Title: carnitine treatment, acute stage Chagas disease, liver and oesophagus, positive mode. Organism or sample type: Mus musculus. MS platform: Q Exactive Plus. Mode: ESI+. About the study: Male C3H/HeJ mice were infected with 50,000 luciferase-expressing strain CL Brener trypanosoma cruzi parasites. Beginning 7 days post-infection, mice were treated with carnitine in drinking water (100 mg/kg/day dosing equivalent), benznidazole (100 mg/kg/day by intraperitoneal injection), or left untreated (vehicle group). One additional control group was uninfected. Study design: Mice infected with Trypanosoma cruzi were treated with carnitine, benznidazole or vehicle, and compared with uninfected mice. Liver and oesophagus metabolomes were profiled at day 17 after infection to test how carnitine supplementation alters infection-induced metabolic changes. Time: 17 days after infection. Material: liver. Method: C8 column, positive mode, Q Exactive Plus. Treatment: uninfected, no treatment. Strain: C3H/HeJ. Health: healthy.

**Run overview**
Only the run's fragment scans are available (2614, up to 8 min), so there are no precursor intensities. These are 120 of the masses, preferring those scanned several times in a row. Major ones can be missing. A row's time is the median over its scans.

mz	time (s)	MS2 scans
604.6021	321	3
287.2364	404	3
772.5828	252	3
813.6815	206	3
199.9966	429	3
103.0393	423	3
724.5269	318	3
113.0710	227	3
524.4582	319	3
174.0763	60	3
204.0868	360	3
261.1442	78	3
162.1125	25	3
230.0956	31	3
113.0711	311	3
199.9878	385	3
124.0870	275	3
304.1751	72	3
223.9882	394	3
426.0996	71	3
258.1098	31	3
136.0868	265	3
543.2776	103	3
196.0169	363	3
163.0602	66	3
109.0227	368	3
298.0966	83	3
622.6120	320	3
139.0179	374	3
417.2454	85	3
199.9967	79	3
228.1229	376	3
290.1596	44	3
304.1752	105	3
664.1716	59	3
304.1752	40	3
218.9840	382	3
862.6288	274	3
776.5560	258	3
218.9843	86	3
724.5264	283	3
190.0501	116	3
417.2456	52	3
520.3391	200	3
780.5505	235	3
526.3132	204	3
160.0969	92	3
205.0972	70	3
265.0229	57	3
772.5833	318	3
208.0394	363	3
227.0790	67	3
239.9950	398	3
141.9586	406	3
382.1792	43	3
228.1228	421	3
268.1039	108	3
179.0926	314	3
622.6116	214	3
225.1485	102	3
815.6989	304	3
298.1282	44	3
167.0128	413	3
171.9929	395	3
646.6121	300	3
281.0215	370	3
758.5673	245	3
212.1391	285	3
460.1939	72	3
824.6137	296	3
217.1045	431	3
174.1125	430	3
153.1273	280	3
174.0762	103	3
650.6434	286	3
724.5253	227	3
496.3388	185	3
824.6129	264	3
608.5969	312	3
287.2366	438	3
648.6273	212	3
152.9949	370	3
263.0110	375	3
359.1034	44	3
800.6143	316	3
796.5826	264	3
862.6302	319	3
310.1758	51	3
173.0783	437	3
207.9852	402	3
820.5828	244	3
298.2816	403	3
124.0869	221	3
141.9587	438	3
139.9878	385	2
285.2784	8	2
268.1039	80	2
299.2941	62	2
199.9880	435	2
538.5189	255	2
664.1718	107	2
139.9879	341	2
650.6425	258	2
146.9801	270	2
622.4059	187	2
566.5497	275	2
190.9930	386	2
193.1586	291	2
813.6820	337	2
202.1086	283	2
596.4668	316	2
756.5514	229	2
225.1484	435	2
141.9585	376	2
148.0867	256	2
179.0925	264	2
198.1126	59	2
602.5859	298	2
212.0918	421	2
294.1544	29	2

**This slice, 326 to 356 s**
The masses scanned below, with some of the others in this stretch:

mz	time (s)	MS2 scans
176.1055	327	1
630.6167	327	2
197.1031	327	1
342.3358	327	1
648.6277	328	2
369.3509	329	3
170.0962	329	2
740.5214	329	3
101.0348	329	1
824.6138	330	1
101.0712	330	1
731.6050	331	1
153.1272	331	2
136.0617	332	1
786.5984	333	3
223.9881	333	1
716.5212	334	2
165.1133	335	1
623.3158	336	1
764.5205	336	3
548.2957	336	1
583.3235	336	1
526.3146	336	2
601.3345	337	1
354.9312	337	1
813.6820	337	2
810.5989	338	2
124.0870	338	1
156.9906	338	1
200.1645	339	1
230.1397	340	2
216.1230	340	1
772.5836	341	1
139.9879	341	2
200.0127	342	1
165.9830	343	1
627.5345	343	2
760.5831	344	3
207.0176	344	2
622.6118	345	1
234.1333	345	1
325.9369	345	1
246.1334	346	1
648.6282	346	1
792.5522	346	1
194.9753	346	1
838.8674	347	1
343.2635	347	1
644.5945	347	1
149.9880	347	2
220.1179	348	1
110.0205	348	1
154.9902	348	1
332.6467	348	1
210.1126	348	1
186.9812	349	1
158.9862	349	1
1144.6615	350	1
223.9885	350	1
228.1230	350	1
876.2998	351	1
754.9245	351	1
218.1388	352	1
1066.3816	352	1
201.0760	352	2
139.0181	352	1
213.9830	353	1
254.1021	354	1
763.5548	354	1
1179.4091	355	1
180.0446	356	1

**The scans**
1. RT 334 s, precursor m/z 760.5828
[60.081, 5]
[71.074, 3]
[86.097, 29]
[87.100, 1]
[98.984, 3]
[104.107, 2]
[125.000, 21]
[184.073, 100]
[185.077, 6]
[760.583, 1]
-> Level 3: PC 34:1 | C42H82NO8P | [M+H]+.

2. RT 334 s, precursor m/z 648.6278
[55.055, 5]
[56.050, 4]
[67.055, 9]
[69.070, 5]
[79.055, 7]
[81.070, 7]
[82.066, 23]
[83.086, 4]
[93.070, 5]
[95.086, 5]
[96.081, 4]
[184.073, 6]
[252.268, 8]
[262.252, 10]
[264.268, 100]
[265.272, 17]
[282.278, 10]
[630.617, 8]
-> Cer 18:1;O2/24:1, C42H81NO3, [M+H]+; ceramide by its class-specific fragments. Double-bond positions are not determined.

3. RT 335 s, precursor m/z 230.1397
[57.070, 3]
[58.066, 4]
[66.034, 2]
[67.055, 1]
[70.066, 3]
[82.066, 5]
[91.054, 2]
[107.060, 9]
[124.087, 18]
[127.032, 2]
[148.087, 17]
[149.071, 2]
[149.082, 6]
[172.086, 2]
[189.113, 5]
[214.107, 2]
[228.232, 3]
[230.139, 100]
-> The ion is C12H16N5+. (p = 0.91)

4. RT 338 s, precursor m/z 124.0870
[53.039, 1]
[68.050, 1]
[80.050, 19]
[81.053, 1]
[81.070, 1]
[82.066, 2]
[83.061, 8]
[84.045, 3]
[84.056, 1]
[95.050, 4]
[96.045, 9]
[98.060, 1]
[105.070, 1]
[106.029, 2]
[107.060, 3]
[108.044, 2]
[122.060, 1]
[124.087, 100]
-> The ion is C6H10N3+. Possibly formed in the source. (p = 1.00)

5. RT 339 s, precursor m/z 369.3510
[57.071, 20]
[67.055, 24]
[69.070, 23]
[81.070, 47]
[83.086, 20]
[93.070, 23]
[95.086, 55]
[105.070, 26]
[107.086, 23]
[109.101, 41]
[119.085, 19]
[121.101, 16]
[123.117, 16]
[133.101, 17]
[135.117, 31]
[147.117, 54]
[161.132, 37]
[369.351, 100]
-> The ion is C27H45+. (p = 1.00) Likely class: Steroids and steroid derivatives.

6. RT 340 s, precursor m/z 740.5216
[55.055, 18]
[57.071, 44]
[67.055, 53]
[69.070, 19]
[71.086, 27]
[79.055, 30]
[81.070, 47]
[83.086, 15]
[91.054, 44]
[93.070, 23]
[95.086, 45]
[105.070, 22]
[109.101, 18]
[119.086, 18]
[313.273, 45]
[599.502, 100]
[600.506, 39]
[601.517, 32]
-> The ion is C41H75NO8P+. (p = 1.00)

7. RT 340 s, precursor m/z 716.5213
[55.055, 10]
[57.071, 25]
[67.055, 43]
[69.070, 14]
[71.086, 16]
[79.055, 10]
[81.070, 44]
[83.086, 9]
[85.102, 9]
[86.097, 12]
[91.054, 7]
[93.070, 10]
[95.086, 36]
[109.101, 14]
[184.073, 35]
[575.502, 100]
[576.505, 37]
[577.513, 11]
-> The ion is C39H75NO8P+. (p = 1.00)

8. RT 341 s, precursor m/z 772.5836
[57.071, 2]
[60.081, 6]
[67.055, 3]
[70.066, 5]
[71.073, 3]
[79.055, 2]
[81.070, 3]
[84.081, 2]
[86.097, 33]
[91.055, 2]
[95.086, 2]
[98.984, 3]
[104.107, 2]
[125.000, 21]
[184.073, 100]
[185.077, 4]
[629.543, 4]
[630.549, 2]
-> The ion is C43H83NO8P+. (p = 0.99)

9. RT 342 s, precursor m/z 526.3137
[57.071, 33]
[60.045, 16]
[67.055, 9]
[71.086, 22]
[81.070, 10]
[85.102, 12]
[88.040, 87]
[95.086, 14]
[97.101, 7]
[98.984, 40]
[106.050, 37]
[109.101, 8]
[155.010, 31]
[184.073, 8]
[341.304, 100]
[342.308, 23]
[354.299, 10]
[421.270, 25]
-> Lipid LPS 18:0 (C24H48NO9P, [M+H]+); chains and positions are not fixed. (p = 0.94)

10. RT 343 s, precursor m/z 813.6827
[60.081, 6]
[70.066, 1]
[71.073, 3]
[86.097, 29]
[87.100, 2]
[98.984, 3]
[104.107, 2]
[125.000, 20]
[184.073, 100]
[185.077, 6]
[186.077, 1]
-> SM 42:2;O2, C47H93N2O6P, [M+H]+; sphingomyelin by its class-specific fragments.

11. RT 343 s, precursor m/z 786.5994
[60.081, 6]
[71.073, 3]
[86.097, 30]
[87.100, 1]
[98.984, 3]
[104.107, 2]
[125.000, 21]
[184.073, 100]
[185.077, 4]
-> phosphatidylcholine; PC 36:2; C44H84NO8P; [M+H]+. Sum composition; the individual chains are not resolved.

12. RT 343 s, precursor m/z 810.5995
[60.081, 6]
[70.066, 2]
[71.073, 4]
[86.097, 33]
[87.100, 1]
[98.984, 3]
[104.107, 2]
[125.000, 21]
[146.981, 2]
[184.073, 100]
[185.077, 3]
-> [M+H]+ of PC 38:4, C46H84NO8P (rule-based lipid annotation).

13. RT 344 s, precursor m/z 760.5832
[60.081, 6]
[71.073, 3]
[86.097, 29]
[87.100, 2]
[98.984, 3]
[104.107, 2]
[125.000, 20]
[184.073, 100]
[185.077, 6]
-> Lipid: PC 34:1 (C42H82NO8P, [M+H]+). Sum composition; the individual chains are not resolved.

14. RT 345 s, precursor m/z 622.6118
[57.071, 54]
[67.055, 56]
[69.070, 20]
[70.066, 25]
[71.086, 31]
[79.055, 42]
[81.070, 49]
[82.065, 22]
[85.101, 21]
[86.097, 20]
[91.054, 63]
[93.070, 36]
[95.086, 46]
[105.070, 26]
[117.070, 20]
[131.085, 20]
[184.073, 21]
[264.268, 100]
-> [M+H]+ of Cer 18:1;O2/22:0, C40H79NO3 (rule-based lipid annotation).

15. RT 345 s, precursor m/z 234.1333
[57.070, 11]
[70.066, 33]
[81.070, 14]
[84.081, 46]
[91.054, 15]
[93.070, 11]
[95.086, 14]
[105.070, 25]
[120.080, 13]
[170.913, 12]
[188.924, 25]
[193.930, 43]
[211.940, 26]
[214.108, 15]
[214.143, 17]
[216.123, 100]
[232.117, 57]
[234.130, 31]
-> Best ion formula, uncertain: C10H20NO5+. (p = 0.65).
Candidates for C10H19NO5 [M+H]+, with the chance of each:
- OCC1OC(O)C(N2CCCC2)C(O)C1O (in silico): 11%
- none of these: 89%

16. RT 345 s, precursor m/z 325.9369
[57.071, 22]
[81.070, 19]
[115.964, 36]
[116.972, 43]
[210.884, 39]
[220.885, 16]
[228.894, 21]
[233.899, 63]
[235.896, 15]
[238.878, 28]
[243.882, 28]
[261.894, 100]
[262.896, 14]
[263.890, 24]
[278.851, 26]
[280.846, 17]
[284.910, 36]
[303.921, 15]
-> Likely inorganic or metal-containing ion. (p = 0.80)

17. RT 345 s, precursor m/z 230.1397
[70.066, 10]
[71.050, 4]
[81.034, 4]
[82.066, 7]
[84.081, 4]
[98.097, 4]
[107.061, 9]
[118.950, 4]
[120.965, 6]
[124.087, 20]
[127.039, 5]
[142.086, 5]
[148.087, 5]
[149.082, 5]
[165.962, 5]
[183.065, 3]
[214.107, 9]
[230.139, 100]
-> Best ion formula, uncertain: C12H16N5+. A better scan would help confirm this.

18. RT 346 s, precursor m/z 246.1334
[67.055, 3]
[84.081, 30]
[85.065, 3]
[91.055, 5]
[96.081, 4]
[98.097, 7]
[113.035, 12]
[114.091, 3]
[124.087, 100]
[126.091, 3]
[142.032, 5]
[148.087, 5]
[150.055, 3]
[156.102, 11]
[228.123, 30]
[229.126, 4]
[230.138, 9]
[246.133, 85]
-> Best ion formula, uncertain: C11H20NO5+. A better scan would help confirm this.

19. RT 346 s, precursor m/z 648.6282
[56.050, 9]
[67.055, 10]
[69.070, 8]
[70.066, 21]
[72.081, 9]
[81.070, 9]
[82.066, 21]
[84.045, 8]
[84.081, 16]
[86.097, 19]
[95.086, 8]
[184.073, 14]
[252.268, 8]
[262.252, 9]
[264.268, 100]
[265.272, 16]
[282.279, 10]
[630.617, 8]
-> The fragments point to ceramide: Cer 18:1;O2/24:1, C42H81NO3, [M+H]+. Double-bond positions are not determined.

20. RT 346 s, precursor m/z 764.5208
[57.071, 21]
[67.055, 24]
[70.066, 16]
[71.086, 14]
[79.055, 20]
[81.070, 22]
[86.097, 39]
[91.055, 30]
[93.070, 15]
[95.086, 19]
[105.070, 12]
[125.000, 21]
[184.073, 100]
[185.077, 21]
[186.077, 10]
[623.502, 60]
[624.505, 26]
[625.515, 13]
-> Best ion formula, uncertain: C43H75NO8P+. (p = 0.76)

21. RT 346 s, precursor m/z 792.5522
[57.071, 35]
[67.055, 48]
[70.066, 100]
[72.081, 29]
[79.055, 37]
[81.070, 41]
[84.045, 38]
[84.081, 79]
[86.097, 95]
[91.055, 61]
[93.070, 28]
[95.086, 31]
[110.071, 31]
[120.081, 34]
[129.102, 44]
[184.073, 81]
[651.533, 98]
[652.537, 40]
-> The ion is C45H79NO8P+. A better scan would help confirm this. (p = 0.97)

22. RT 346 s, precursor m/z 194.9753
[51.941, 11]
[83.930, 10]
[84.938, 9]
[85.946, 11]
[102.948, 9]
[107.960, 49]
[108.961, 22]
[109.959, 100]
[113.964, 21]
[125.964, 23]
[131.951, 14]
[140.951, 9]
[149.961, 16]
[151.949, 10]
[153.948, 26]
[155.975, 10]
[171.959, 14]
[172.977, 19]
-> Likely inorganic or metal-containing ion. (p = 0.80)

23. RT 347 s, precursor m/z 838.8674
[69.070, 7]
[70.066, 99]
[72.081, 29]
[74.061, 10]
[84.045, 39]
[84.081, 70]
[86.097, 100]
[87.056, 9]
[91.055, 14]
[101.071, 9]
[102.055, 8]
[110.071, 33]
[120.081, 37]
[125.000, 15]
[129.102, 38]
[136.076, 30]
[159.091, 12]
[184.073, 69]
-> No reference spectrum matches. No confident formula. Low-mass fragments fit 120.081 C8H10N+, 86.097 C5H12N+, 84.081 C5H10N+, 84.045 C4H6NO+, 70.066 C4H8N+. Commonly read as 120.081 (phenylalanine immonium), 84.081 (lysine or pipecolate immonium), 84.045 (glutamate or glutamine fragment), though other structures fit.

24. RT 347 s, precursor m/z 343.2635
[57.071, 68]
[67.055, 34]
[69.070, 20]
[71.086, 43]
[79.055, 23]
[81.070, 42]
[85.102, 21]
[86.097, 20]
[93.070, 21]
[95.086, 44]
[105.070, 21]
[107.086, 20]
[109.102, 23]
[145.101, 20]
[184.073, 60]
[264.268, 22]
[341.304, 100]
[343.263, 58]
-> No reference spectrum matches. No confident formula. Low-mass fragments fit 95.086 C7H11+, 81.070 C6H9+, 71.086 C5H11+, 67.055 C5H7+, 57.071 C4H9+.

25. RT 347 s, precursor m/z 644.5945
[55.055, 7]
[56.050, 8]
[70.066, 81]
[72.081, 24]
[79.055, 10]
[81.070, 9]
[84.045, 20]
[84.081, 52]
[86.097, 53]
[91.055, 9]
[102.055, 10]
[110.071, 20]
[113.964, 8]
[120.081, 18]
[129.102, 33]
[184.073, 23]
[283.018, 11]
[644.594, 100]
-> Comes out with scan 14, and together they fit one molecule, C40H79NO3, as [M+H]+ there and [M+Na]+ here. Probably Cer 40:1;O2, C40H79NO3, as [M+Na]+. Another ion of the same compound would help confirm this. (p = 0.77)

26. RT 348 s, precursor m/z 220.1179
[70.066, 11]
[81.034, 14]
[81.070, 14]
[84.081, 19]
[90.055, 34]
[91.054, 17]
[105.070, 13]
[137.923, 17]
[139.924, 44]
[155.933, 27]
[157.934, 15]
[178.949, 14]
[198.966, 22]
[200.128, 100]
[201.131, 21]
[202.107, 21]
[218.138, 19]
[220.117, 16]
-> Best ion formula, uncertain: C9H18NO5+. This spectrum alone may not be enough to confirm it. Some main peaks are unassigned, so the spectrum may be mixed.

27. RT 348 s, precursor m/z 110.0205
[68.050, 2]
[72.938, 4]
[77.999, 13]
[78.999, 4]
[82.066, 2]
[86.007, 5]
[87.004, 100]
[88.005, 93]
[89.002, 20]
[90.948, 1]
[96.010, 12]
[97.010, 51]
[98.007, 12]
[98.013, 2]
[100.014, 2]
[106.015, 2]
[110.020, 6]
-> Likely inorganic or metal-containing ion. A better scan would help confirm this. (p = 0.89)

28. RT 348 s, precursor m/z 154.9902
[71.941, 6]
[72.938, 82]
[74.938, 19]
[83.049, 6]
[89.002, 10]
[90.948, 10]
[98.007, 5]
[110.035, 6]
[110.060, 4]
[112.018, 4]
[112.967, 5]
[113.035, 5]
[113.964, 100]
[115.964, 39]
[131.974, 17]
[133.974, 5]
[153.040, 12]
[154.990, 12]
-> Likely inorganic or metal-containing ion. (p = 0.80)

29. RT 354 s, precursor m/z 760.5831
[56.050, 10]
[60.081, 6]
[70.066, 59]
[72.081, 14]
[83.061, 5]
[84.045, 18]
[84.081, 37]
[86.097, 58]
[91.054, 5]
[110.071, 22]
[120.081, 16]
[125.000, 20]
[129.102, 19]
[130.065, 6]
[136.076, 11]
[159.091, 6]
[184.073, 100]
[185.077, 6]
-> Level 3: PC 34:1 | C42H82NO8P | [M+H]+. Only the total of carbons and double bonds is known.

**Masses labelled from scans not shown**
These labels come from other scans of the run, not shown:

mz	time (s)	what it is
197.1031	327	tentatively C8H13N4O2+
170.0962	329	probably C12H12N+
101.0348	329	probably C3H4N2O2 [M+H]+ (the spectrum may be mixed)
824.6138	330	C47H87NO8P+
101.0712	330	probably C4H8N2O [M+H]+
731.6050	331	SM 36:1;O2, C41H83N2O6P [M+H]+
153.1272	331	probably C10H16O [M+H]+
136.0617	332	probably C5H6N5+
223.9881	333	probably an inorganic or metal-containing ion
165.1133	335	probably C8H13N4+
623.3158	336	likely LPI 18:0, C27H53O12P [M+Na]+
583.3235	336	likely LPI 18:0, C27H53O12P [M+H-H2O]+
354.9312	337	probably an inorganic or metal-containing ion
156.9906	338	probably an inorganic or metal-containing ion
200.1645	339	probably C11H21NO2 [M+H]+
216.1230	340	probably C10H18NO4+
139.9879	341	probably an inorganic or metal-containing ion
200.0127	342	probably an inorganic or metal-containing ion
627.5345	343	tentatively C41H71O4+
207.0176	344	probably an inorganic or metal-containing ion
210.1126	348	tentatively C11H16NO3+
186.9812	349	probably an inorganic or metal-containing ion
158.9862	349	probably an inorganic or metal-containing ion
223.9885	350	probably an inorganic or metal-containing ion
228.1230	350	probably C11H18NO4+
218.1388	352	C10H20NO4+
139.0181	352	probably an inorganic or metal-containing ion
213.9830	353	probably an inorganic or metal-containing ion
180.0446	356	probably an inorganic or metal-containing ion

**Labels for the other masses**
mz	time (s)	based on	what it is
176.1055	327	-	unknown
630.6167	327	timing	probably [M+H-H2O]+ of the molecule that gives 648.6277 (Cer 18:1;O2/24:1)
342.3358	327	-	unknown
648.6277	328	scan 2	Cer 18:1;O2/24:1, C42H81NO3 [M+H]+
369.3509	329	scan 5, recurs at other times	C27H45+ (perhaps background, or a peak's tail)
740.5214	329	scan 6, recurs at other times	C41H75NO8P+ (perhaps background, or a peak's tail)
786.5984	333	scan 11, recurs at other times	PC 36:2, C44H84NO8P [M+H]+ (perhaps background, or a peak's tail)
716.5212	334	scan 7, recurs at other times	C39H75NO8P+ (perhaps background, or a peak's tail)
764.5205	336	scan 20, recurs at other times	tentatively C43H75NO8P+ (perhaps background, or a peak's tail)
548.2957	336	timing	probably [M+Na]+ of the molecule that gives 526.3146 (LPS 18:0)
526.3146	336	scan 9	LPS 18:0, C24H48NO9P [M+H]+
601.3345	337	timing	probably [M+H]+ of the molecule that gives 623.3158 (likely LPI 18:0)
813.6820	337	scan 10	SM 42:2;O2, C47H93N2O6P [M+H]+
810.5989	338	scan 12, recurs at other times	PC 38:4, C46H84NO8P [M+H]+ (perhaps background, or a peak's tail)
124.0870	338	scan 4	C6H10N3+
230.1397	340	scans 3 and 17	C12H16N5+
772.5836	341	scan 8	C43H83NO8P+
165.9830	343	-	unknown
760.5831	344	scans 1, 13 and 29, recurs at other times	PC 34:1, C42H82NO8P [M+H]+ (perhaps background, or a peak's tail)
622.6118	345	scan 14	Cer 18:1;O2/22:0, C40H79NO3 [M+H]+
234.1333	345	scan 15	tentatively C10H20NO5+
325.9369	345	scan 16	probably an inorganic or metal-containing ion
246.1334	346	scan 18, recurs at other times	tentatively C11H20NO5+ (perhaps background, or a peak's tail)
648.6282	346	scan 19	Cer 18:1;O2/24:1, C42H81NO3 [M+H]+
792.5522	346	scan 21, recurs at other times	probably C45H79NO8P+ (perhaps background, or a peak's tail)
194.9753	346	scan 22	probably an inorganic or metal-containing ion
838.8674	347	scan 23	unknown
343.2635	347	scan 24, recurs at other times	unknown (perhaps background, or a peak's tail)
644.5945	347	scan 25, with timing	probably [M+Na]+ of the molecule that gives 622.6118 (Cer 18:1;O2/22:0)
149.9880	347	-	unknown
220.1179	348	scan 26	tentatively C9H18NO5+ (the spectrum may be mixed)
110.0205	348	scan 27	probably an inorganic or metal-containing ion
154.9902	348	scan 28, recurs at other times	probably an inorganic or metal-containing ion (perhaps background, or a peak's tail)
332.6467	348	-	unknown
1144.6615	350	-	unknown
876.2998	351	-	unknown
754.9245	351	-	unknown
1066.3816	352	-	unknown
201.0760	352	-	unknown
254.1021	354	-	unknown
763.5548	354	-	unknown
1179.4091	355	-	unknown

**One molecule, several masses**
- At 328 s, 2 masses probably come from one molecule, Cer 18:1;O2/24:1 (C42H81NO3): 648.6277 [M+H]+ and 630.6167 [M+H-H2O]+.
- At 336 s, 2 masses probably come from one molecule, likely LPI 18:0 (C27H53O12P): 623.3158 [M+Na]+ and 601.3345 [M+H]+.
- At 336 s, 2 masses probably come from one molecule, LPS 18:0 (C24H48NO9P): 526.3146 [M+H]+ and 548.2957 [M+Na]+.
- At 345 s, 2 masses probably come from one molecule, Cer 18:1;O2/22:0 (C40H79NO3): 622.6118 [M+H]+ and 644.5945 [M+Na]+.